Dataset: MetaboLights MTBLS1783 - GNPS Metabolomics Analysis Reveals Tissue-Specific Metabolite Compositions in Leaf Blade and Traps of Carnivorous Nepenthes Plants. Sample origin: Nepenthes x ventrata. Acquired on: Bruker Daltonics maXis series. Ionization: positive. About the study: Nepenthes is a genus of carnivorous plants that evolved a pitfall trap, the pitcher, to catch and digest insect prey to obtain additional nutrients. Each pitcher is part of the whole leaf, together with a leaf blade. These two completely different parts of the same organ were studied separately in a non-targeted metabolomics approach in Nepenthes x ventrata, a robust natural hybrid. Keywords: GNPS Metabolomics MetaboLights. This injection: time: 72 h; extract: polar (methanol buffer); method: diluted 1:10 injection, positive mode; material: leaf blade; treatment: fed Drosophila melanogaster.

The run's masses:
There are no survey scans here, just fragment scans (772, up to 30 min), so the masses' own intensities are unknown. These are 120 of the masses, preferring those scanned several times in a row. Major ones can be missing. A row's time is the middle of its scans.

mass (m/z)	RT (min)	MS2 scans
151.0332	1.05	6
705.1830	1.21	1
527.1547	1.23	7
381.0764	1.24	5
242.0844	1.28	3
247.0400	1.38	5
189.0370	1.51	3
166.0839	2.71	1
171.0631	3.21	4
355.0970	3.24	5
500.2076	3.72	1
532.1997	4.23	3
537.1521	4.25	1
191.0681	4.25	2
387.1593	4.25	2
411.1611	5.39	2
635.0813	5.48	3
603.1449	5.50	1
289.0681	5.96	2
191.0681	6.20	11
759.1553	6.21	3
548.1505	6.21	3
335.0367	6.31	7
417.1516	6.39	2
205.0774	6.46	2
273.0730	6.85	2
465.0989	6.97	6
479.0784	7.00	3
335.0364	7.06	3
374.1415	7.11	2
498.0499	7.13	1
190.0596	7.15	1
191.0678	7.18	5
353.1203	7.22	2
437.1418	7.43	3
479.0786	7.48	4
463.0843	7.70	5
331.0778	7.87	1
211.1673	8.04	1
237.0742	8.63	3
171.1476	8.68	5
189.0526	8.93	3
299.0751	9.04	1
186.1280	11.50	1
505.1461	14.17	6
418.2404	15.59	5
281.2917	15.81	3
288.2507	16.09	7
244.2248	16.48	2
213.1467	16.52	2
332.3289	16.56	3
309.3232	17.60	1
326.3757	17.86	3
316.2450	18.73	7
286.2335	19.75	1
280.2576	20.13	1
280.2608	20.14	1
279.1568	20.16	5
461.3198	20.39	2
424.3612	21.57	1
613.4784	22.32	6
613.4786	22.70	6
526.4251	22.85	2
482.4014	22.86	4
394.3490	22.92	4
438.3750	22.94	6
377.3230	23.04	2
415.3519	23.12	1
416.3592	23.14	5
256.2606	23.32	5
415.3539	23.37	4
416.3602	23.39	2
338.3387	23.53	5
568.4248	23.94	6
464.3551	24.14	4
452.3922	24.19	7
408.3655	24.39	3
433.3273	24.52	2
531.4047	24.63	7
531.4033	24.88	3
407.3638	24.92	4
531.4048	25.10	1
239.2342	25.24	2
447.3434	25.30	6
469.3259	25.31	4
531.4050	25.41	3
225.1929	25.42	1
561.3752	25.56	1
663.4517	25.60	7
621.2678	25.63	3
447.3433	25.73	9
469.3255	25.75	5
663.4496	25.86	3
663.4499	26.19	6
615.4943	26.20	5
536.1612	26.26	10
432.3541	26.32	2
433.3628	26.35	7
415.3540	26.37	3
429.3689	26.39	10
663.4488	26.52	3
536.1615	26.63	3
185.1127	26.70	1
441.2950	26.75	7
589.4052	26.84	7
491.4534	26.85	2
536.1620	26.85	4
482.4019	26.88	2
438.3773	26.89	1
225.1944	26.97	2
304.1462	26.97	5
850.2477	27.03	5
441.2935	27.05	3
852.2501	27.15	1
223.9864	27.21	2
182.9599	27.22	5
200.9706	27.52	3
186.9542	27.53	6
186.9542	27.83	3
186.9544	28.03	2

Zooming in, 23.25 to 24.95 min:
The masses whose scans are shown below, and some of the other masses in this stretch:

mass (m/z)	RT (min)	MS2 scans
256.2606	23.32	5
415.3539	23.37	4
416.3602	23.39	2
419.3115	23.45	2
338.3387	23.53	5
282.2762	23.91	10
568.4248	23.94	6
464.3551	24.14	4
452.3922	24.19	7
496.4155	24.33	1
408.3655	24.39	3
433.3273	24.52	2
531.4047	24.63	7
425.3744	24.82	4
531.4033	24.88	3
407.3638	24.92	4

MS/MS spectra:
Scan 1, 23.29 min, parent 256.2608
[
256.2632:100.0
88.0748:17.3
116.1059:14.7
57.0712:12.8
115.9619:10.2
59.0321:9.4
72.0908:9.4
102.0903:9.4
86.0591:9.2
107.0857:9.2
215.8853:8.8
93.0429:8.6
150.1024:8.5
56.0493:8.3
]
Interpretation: The ion is C16H34NO+. This scan alone may not settle the call.

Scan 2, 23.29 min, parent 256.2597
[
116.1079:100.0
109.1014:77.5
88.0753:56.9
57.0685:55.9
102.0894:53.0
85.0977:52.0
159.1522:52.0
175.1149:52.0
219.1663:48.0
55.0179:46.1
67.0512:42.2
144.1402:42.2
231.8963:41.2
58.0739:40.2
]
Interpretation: Fragments with one fitting formula: 55.0179 C3H3O+. No formula scored well. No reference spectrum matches.

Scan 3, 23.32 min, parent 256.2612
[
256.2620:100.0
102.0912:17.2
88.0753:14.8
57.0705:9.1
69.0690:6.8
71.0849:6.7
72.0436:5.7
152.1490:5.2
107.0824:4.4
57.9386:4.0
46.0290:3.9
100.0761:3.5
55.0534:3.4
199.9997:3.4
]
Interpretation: Tentatively Palmitamide, CCCCCCCCCCCCCCCC(N)=O or a related isomer (C16H33NO, [M+H]+).
Ranked candidates for C16H33NO [M+H]+: Palmitamide, CCCCCCCCCCCCCCCC(N)=O 26%; none of these 74%
Annotated peaks: 256.2620: C16H34NO+ precursor; 102.0912: C5H12NO+ loss of C11H22; 100.0761: C5H10NO+ loss of C11H24; 88.0753: C4H10NO+ loss of C12H24; 72.0436: C3H6NO+ loss of C13H28; 71.0849: C5H11+ loss of C11H23NO; 69.0690: C5H9+ loss of C11H25NO; 57.0705: C4H9+ loss of C12H25NO; 55.0534: C4H7+; 46.0290: CH4NO+

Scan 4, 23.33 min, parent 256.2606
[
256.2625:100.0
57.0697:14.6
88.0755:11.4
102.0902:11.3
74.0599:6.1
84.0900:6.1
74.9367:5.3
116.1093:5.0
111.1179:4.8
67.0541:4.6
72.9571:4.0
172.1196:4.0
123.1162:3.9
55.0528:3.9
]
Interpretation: Tentatively Palmitamide, CCCCCCCCCCCCCCCC(N)=O or a related isomer (C16H33NO, [M+H]+).
Ranked candidates for C16H33NO [M+H]+: Palmitamide, CCCCCCCCCCCCCCCC(N)=O 12%; none of these 88%
Annotated peaks: 256.2625: C16H34NO+ precursor; 123.1162: C9H15+; 111.1179: C8H15+ loss of C8H19NO; 102.0902: C5H12NO+ loss of C11H22; 88.0755: C4H10NO+ loss of C12H24; 74.0599: C3H8NO+ loss of C13H26; 67.0541: C5H7+; 57.0697: C4H9+ loss of C12H25NO

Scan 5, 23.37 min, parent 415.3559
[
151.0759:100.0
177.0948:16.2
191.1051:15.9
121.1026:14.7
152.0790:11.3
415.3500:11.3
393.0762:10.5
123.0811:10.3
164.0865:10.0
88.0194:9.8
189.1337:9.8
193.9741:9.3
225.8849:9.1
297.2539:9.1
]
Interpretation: Best ion formula, uncertain: C28H47O2+.
Ranked candidates for C28H46O2 [M+H]+: CC(=CCCC1(C)CCc2cc(O)c(C)c(C)c2O1)CCCC(C)CCCC(C)C 14%; CC(C)=CCCC(C)CCCC(C)CCCC1(C)CCc2cc(O)c(C)c(C)c2O1 9%; CC(=CCCC(C)CCCC1(C)CCc2cc(O)c(C)c(C)c2O1)CCCC(C)C 7%; CC(=CCCC(C)CCCC1(C)CCc2c(C)c(O)cc(C)c2O1)CCCC(C)C 6%; CC(C)=CCCC(C)CCCC(C)CCC1(C)CCc2c(C)c(O)c(C)c(C)c2O1 6%; none of these 58%
Annotated peaks: 191.1051: C12H15O2+; 151.0759: C9H11O2+; 123.0811: C8H11O+

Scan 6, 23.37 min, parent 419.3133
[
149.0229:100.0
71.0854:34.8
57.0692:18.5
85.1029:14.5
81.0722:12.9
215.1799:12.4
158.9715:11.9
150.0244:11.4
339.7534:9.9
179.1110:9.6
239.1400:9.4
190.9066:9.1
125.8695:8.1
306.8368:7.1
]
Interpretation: C26H43O4+; most likely C26H42O4 as [M+H]+. No structure assigned. Likely class: Benzene and substituted derivatives. This scan alone may not settle the call.
Ranked candidates for C26H42O4 [M+H]+: Diisononyl phthalate, CC(C)CCCCCCOC(=O)c1ccccc1C(=O)OCCCCCCC(C)C 9%; Maxacalcitol, C=C1C(=CC=C2CCCC3(C)C2CCC3C(C)OCCC(C)(C)O)CC(O)CC1O 7%; Octyl decyl phthalate, CCCCCCCCCCOC(=O)c1ccccc1C(=O)OCCCCCCCC 5%; none of these 79%
Annotated peaks: 215.1799: C16H23+; 149.0229: C8H5O3+; 71.0854: C5H11+; 57.0692: C4H9+

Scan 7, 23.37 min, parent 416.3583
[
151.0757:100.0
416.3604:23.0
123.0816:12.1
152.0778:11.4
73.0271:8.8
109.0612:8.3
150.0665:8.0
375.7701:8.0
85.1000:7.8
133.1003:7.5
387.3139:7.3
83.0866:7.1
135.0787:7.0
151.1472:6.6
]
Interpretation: Best ion formula, uncertain: C28H47O2+. What was isolated is the M+1 isotope of that ion.

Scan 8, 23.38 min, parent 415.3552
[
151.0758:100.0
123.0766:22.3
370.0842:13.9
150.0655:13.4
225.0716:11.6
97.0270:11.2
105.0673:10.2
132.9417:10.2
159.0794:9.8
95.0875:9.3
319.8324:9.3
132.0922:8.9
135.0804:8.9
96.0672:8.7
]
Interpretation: Best ion formula, uncertain: C28H47O2+.
Ranked candidates for C28H46O2 [M+H]+: CC(C)=CCCC(C)CCCC(C)CCCC1(C)CCc2cc(O)c(C)c(C)c2O1 7%; CC(=CCCC1(C)CCc2cc(O)c(C)c(C)c2O1)CCCC(C)CCCC(C)C 6%; CC(=CCCC(C)CCCC1(C)CCc2cc(O)c(C)c(C)c2O1)CCCC(C)C 4%; CC(C)=CCCC(C)CCCC(C)CCCC1(C)CCc2c(C)c(O)cc(C)c2O1 4%; CC(=CCCC(C)CCCC1(C)CCc2c(C)c(O)cc(C)c2O1)CCCC(C)C 3%; none of these 76%
Annotated peaks: 159.0794: C11H11O+; 151.0758: C9H11O2+; 135.0804: C9H11O+; 97.0270: C5H5O2+

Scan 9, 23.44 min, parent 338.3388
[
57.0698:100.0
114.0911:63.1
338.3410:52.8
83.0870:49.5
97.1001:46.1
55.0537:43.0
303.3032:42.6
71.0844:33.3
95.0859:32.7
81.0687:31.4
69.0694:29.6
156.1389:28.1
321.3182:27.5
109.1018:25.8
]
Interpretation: Likely the lipid FA 22:1 amide (C22H43NO, [M+H]+).
Annotated peaks: 338.3410: C22H44NO+ precursor; 303.3032: C22H39+ loss of H2O + NH3; 156.1389: C9H18NO+ loss of C13H26; 114.0911: C6H12NO+; 109.1018: C8H13+; 97.1001: C7H13+; 95.0859: C7H11+; 81.0687: C6H9+; 71.0844: C5H11+; 69.0694: C5H9+; 57.0698: C4H9+; 55.0537: C4H7+

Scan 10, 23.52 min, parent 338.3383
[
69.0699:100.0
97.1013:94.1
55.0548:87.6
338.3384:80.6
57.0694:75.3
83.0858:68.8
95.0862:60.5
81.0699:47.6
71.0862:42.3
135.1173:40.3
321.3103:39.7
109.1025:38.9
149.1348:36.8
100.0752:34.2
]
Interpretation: Lipid FA 22:1 amide (C22H43NO, [M+H]+); chains and positions are not fixed.
Annotated peaks: 338.3384: C22H44NO+ precursor; 135.1173: C10H15+; 100.0752: C5H10NO+; 97.1013: C7H13+; 95.0862: C7H11+; 83.0858: C6H11+; 81.0699: C6H9+; 71.0862: C5H11+; 69.0699: C5H9+; 57.0694: C4H9+; 55.0548: C4H7+

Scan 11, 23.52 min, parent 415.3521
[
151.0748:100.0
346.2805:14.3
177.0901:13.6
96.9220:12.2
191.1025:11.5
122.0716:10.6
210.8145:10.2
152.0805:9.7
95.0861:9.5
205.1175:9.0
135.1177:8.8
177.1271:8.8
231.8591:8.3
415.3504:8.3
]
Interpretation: Best ion formula, uncertain: C28H47O2+. This scan alone may not settle the call.
Ranked candidates for C28H46O2 [M+H]+: dehydro-gamma-tocopherol, Cc1c(O)cc2c(c1C)OC(C)(CCCC(C)CCCC(C)CCCC(C)C)C=C2 14%; CC(=CCCC1(C)CCc2cc(O)c(C)c(C)c2O1)CCCC(C)CCCC(C)C 9%; CC(C)=CCCC(C)CCCC(C)CCCC1(C)CCc2cc(O)c(C)c(C)c2O1 7%; CC(=CCCC(C)CCCC1(C)CCc2cc(O)c(C)c(C)c2O1)CCCC(C)C 5%; CC(=CCCC1(C)CCc2c(C)c(O)cc(C)c2O1)CCCC(C)CCCC(C)C 3%; none of these 62%
Annotated peaks: 177.1271: C12H17O+; 177.0901: C11H13O2+; 151.0748: C9H11O2+; 135.1177: C10H15+; 122.0716: C8H10O+•; 95.0861: C7H11+

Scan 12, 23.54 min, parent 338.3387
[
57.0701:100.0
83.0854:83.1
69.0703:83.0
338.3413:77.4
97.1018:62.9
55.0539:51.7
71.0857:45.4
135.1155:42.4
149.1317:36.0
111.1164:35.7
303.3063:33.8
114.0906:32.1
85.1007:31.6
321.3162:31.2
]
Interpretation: C22H43NO, seen as [M+H]+: FA 22:1 amide. Double-bond position and branching are not determined.
Annotated peaks: 338.3413: C22H44NO+ precursor; 321.3162: C22H41O+ loss of NH3; 303.3063: C22H39+ loss of H2O + NH3; 149.1317: C11H17+; 135.1155: C10H15+; 114.0906: C6H12NO+; 111.1164: C8H15+; 97.1018: C7H13+; 85.1007: C6H13+; 83.0854: C6H11+; 71.0857: C5H11+; 69.0703: C5H9+; 57.0701: C4H9+; 55.0539: C4H7+

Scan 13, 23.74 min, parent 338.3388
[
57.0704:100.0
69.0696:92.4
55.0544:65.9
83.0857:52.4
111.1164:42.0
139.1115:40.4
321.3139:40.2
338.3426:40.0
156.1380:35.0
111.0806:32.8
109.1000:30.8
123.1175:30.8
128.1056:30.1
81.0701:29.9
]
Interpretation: [M+H]+ of C22H43NO. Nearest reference: FA 22:1 amide; the fit is partial.
Annotated peaks: 338.3426: C22H44NO+ precursor; 321.3139: C22H41O+ loss of NH3; 156.1380: C9H18NO+ loss of C13H26; 139.1115: C9H15O+ loss of C13H29N; 128.1056: C7H14NO+; 123.1175: C9H15+; 111.1164: C8H15+; 111.0806: C7H11O+; 109.1000: C8H13+; 83.0857: C6H11+; 81.0701: C6H9+; 69.0696: C5H9+; 57.0704: C4H9+; 55.0544: C4H7+

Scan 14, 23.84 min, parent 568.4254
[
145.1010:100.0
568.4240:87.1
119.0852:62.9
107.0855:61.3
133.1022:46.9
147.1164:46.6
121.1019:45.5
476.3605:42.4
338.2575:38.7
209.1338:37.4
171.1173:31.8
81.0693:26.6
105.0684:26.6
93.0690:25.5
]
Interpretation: Fragments with one fitting formula: 171.1173 C13H15+, 147.1164 C11H15+, 145.1010 C11H13+, 121.1019 C9H13+, 119.0852 C9H11+, 107.0855 C8H11+, 81.0693 C6H9+. No formula scored well. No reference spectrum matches.

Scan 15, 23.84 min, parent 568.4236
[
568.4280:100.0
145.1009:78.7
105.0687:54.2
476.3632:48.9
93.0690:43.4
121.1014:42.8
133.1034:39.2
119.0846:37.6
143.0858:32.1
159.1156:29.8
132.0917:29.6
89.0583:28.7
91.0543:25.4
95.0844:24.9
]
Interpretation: Fragments with one fitting formula: 145.1009 C11H13+, 143.0858 C11H11+, 121.1014 C9H13+, 91.0543 C7H7+, 89.0583 C4H9O2+. Commonly read as 91.0543 (benzyl or tropylium), 89.0583 (polyethylene glycol unit), though other structures fit. No formula scored well. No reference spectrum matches.

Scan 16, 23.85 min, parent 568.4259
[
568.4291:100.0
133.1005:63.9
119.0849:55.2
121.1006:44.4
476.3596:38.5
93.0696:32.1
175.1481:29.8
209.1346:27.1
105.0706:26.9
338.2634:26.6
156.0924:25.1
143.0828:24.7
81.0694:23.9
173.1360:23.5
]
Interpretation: Fragments with one fitting formula: 133.1005 C10H13+, 121.1006 C9H13+, 119.0849 C9H11+, 105.0706 C8H9+, 93.0696 C7H9+, 81.0694 C6H9+. No formula scored well. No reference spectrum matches.

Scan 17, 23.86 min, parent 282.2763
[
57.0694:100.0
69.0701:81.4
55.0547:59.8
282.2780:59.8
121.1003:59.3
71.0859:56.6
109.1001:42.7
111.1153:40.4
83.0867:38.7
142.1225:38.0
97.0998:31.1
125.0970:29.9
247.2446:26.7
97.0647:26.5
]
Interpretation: Best ion formula, uncertain: C18H36NO+.
Annotated peaks: 282.2780: C18H36NO+ precursor; 142.1225: C8H16NO+ loss of C10H20; 125.0970: C8H13O+ loss of C10H23N; 121.1003: C9H13+; 109.1001: C8H13+ loss of C10H23NO; 97.0998: C7H13+ loss of C11H23NO; 97.0647: C6H9O+ loss of C12H27N; 71.0859: C5H11+; 69.0701: C5H9+; 57.0694: C4H9+; 55.0547: C4H7+

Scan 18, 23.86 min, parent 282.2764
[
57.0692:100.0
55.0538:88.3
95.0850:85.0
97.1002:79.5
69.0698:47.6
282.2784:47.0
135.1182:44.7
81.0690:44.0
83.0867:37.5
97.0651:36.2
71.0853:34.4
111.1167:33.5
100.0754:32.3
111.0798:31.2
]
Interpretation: Tentatively the lipid FA 18:1 amide (C18H35NO, [M+H]+).
Annotated peaks: 282.2784: C18H36NO+ precursor; 111.1167: C8H15+ loss of C10H21NO; 111.0798: C7H11O+ loss of C11H25N; 100.0754: C5H10NO+ loss of C13H26; 97.1002: C7H13+ loss of C11H23NO; 97.0651: C6H9O+ loss of C12H27N; 95.0850: C7H11+ loss of C11H25NO; 81.0690: C6H9+; 71.0853: C5H11+; 69.0698: C5H9+; 57.0692: C4H9+; 55.0538: C4H7+

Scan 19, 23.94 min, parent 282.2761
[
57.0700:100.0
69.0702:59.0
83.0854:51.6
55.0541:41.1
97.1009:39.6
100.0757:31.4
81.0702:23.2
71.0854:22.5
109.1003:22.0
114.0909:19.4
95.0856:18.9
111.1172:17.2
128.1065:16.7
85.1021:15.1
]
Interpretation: The ion is C18H36NO+.
Annotated peaks: 128.1065: C7H14NO+ loss of C11H22; 114.0909: C6H12NO+ loss of C12H24; 111.1172: C8H15+ loss of C10H21NO; 109.1003: C8H13+ loss of C10H23NO; 100.0757: C5H10NO+ loss of C13H26; 97.1009: C7H13+ loss of C11H23NO; 95.0856: C7H11+ loss of C11H25NO; 85.1021: C6H13+ loss of C12H23NO; 83.0854: C6H11+ loss of C12H25NO; 81.0702: C6H9+; 71.0854: C5H11+; 69.0702: C5H9+; 57.0700: C4H9+; 55.0541: C4H7+

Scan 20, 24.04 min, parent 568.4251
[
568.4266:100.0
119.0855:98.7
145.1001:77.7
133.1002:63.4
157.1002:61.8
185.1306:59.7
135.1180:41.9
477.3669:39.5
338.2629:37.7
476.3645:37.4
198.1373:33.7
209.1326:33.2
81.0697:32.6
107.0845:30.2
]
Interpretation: Fragments with one fitting formula: 119.0855 C9H11+, 81.0697 C6H9+. No formula scored well. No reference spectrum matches.

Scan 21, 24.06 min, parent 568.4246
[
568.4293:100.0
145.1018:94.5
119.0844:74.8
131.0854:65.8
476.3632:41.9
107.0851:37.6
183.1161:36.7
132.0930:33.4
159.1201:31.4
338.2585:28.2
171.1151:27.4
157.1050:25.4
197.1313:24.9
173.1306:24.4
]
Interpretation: Fragments with one fitting formula: 145.1018 C11H13+, 131.0854 C10H11+, 107.0851 C8H11+. No formula scored well. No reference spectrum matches.

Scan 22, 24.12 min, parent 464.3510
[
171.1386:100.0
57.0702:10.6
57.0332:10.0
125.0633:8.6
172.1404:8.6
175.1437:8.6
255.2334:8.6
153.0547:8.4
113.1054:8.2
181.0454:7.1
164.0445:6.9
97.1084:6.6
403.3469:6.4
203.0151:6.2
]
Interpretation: Fragments with one fitting formula: 171.1386 C10H19O2+, 57.0702 C4H9+, 57.0332 C3H5O+. No formula scored well. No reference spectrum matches.

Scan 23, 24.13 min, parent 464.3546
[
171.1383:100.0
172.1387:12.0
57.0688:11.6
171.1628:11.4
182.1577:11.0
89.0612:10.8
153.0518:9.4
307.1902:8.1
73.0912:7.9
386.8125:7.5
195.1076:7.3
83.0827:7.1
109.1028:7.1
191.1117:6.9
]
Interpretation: Tentatively Tetraethylene glycol di(2-ethylhexanoate), CCCCC(CC)C(=O)OCCOCCOCCOCCOC(=O)C(CC)CCCC or a related isomer (C24H46O7, [M+NH4]+).
Ranked candidates for C24H46O7 [M+NH4]+: Tetraethylene glycol di(2-ethylhexanoate), CCCCC(CC)C(=O)OCCOCCOCCOCCOC(=O)C(CC)CCCC 38%; CC(C)CCCCC(=O)OCCOCCOCCOCCOC(=O)CCCCC(C)C 4%; none of these 58%
Annotated peaks: 171.1383: C10H19O2+; 57.0688: C4H9+

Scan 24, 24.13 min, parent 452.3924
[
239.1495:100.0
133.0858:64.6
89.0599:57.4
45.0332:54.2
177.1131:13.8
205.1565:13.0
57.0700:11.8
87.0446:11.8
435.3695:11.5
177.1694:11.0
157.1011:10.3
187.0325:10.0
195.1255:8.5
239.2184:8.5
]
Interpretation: Best ion formula, uncertain: C24H54NO6+. This scan alone may not settle the call.
Ranked candidates for C24H50O6 [M+NH4]+: CCCCCCCCCCCCCCOCCOCCOCCOCCOCCO 27%; CCCCCCCOCCOCCOCCOCCOCCOCCCCCCC 6%; none of these 67%
Annotated peaks: 435.3695: C24H51O6+ loss of NH3; 239.1495: C10H23O6+; 157.1011: C12H13+; 87.0446: C4H7O2+; 57.0700: C4H9+; 45.0332: C2H5O+

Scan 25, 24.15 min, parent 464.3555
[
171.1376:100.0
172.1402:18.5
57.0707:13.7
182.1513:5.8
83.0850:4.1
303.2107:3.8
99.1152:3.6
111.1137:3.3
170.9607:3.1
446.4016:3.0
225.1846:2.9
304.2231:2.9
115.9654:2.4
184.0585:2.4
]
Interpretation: Best ion formula, uncertain: C24H50NO7+. This scan alone may not settle the call.
Ranked candidates for C24H46O7 [M+NH4]+: Tetraethylene glycol di(2-ethylhexanoate), CCCCC(CC)C(=O)OCCOCCOCCOCCOC(=O)C(CC)CCCC 16%; 2-[2-[2-(2-octanoyloxyethoxy)ethoxy]ethoxy]ethyl octanoate, CCCCCCCC(=O)OCCOCCOCCOCCOC(=O)CCCCCCC 3%; none of these 81%
Annotated peaks: 171.1376: C10H19O2+; 83.0850: C6H11+; 57.0707: C4H9+

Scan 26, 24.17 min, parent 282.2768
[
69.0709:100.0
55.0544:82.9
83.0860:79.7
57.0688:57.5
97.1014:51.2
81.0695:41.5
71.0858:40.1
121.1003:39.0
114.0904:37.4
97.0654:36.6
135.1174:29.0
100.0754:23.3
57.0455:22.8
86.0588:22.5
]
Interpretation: Tentatively the lipid FA 18:1 amide (C18H35NO, [M+H]+).
Annotated peaks: 135.1174: C10H15+; 121.1003: C9H13+; 114.0904: C6H12NO+ loss of C12H24; 100.0754: C5H10NO+ loss of C13H26; 97.1014: C7H13+ loss of C11H23NO; 97.0654: C6H9O+ loss of C12H27N; 86.0588: C4H8NO+ loss of C14H28; 83.0860: C6H11+ loss of C12H25NO; 81.0695: C6H9+; 71.0858: C5H11+; 69.0709: C5H9+; 57.0688: C4H9+; 55.0544: C4H7+

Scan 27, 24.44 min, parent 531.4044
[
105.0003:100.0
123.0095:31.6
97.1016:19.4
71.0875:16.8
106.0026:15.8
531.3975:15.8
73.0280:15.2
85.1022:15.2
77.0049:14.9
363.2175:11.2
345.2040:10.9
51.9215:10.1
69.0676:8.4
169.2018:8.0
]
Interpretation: C30H59O5S+; most likely C30H58O5S as [M+H]+. No structure assigned.
Annotated peaks: 363.2175: C18H35O5S+ loss of C12H24; 123.0095: C3H7O3S+; 105.0003: C3H5O2S+; 97.1016: C7H13+; 85.1022: C6H13+; 77.0049: C2H5OS+; 73.0280: C3H5O2+

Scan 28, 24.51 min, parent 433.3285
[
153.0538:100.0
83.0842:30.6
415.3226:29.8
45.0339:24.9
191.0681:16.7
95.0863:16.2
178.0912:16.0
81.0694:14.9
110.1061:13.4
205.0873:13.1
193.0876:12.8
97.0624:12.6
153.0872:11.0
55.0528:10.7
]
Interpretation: The ion is C27H45O4+.
Annotated peaks: 415.3226: C27H43O3+ loss of H2O; 153.0538: C8H9O3+; 95.0863: C7H11+; 83.0842: C6H11+; 81.0694: C6H9+; 45.0339: C2H5O+

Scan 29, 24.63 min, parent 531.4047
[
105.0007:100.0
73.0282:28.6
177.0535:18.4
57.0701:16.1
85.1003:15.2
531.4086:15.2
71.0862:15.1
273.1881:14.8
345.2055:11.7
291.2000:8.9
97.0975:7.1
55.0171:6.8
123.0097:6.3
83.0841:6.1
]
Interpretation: C30H58O5S, [M+H]+: CCCCCCCCCCCCOC(=O)CCSCCC(=O)OCCCCCCC(O)CCCCC or an isomer (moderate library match). Chain isomers are possible.
Annotated peaks: 531.4086: C30H59O5S+ precursor; 291.2000: C15H31O3S+; 273.1881: C15H29O2S+; 123.0097: C3H7O3S+; 105.0007: C3H5O2S+; 85.1003: C6H13+; 83.0841: C6H11+; 73.0282: C3H5O2+; 71.0862: C5H11+

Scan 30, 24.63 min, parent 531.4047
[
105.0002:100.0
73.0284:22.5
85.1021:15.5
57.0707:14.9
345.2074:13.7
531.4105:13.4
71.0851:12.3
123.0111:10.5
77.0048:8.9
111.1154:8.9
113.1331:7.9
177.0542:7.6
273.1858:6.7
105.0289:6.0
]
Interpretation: Level 3: C30H58O5S | [M+H]+ | CCCCCCCCCCCCOC(=O)CCSCCC(=O)OCCCCCCC(O)CCCCC or isomer Chain isomers are possible.
Annotated peaks: 531.4105: C30H59O5S+ precursor; 345.2074: C18H33O4S+ loss of C12H26O; 123.0111: C3H7O3S+; 113.1331: C8H17+; 111.1154: C8H15+; 105.0002: C3H5O2S+; 85.1021: C6H13+; 77.0048: C2H5OS+; 73.0284: C3H5O2+; 71.0851: C5H11+

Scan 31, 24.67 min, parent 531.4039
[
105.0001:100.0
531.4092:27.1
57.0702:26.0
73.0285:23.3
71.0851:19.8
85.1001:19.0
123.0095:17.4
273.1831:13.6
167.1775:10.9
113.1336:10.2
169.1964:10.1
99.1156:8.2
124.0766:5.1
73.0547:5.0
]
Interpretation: Level 3: C30H58O5S | [M+H]+ | C(=O)(CCSCCC(=O)OCCCCCCC(O)CCCCC)OCCCCCCCCCCCC or isomer The spectrum does not place double bonds or branches.
Annotated peaks: 531.4092: C30H59O5S+ precursor; 273.1831: C18H25O2+; 105.0001: C3H5O2S+; 99.1156: C7H15+; 85.1001: C6H13+; 73.0285: C3H5O2+; 71.0851: C5H11+

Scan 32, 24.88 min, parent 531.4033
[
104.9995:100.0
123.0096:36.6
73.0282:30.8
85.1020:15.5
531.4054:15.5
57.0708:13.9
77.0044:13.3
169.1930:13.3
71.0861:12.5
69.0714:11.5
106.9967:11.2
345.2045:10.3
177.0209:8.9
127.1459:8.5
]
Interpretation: C30H59O5S+; most likely C30H58O5S as [M+H]+. No structure assigned.
Annotated peaks: 531.4054: C30H59O5S+ precursor; 177.0209: C6H9O4S+; 123.0096: C3H7O3S+; 106.9967: C2H3O5+; 104.9995: C3H5O2S+; 85.1020: C6H13+; 77.0044: C2H5OS+; 73.0282: C3H5O2+; 71.0861: C5H11+; 57.0708: C4H9+

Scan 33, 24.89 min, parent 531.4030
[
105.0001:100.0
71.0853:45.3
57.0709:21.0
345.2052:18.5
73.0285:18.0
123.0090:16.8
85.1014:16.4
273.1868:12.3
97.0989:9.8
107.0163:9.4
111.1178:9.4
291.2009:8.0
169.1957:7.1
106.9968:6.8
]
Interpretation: C30H58O5S, [M+H]+: CCCCCCCCCCCCOC(=O)CCSCCC(=O)OCCCCCCC(O)CCCCC or an isomer (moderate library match). The spectrum does not place double bonds or branches.
Annotated peaks: 273.1868: C15H29O2S+; 169.1957: C12H25+; 111.1178: C8H15+; 105.0001: C3H5O2S+; 85.1014: C6H13+; 73.0285: C3H5O2+; 71.0853: C5H11+

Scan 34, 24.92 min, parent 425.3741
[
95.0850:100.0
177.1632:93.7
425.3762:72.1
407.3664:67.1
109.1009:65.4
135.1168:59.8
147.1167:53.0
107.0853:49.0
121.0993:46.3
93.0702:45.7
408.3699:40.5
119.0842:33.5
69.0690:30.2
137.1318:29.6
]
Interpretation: The ion is C30H49O+.
Annotated peaks: 425.3762: C30H49O+ precursor; 407.3664: C30H47+ loss of H2O; 177.1632: C13H21+; 147.1167: C11H15+; 137.1318: C10H17+; 135.1168: C10H15+; 119.0842: C9H11+; 109.1009: C8H13+; 107.0853: C8H11+; 95.0850: C7H11+; 93.0702: C7H9+; 69.0690: C5H9+

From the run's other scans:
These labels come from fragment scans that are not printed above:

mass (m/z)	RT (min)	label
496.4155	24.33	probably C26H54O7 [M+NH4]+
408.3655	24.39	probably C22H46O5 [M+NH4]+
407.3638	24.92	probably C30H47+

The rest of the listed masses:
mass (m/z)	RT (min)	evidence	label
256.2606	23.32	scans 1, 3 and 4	tentatively Palmitamide or an isomer, C16H33NO [M+H]+, usually a lab contaminant
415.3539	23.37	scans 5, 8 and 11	tentatively C28H47O2+
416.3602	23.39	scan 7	perhaps an isotope peak of C28H47O2+
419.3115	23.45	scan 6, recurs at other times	probably C26H42O4 [M+H]+ (perhaps background, or a peak's tail)
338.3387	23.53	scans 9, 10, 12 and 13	likely FA 22:1 amide, C22H43NO [M+H]+, usually a lab contaminant
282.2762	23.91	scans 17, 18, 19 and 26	tentatively FA 18:1 amide, C18H35NO [M+H]+, usually a lab contaminant
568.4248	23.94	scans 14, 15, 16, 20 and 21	no label
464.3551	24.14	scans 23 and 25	tentatively Tetraethylene glycol di(2-ethylhexanoate) or an isomer, C24H46O7 [M+NH4]+, usually a lab contaminant
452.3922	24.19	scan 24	tentatively C24H54NO6+
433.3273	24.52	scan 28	C27H45O4+
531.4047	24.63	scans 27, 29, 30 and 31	tentatively CCCCCCCCCCCCOC(=O)CCSCCC(=O)OCCCCCCC(O)CCCCC or an isomer, C30H58O5S [M+H]+, usually a lab contaminant
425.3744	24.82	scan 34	C30H49O+
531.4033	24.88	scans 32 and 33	tentatively CCCCCCCCCCCCOC(=O)CCSCCC(=O)OCCCCCCC(O)CCCCC or an isomer, C30H58O5S [M+H]+, usually a lab contaminant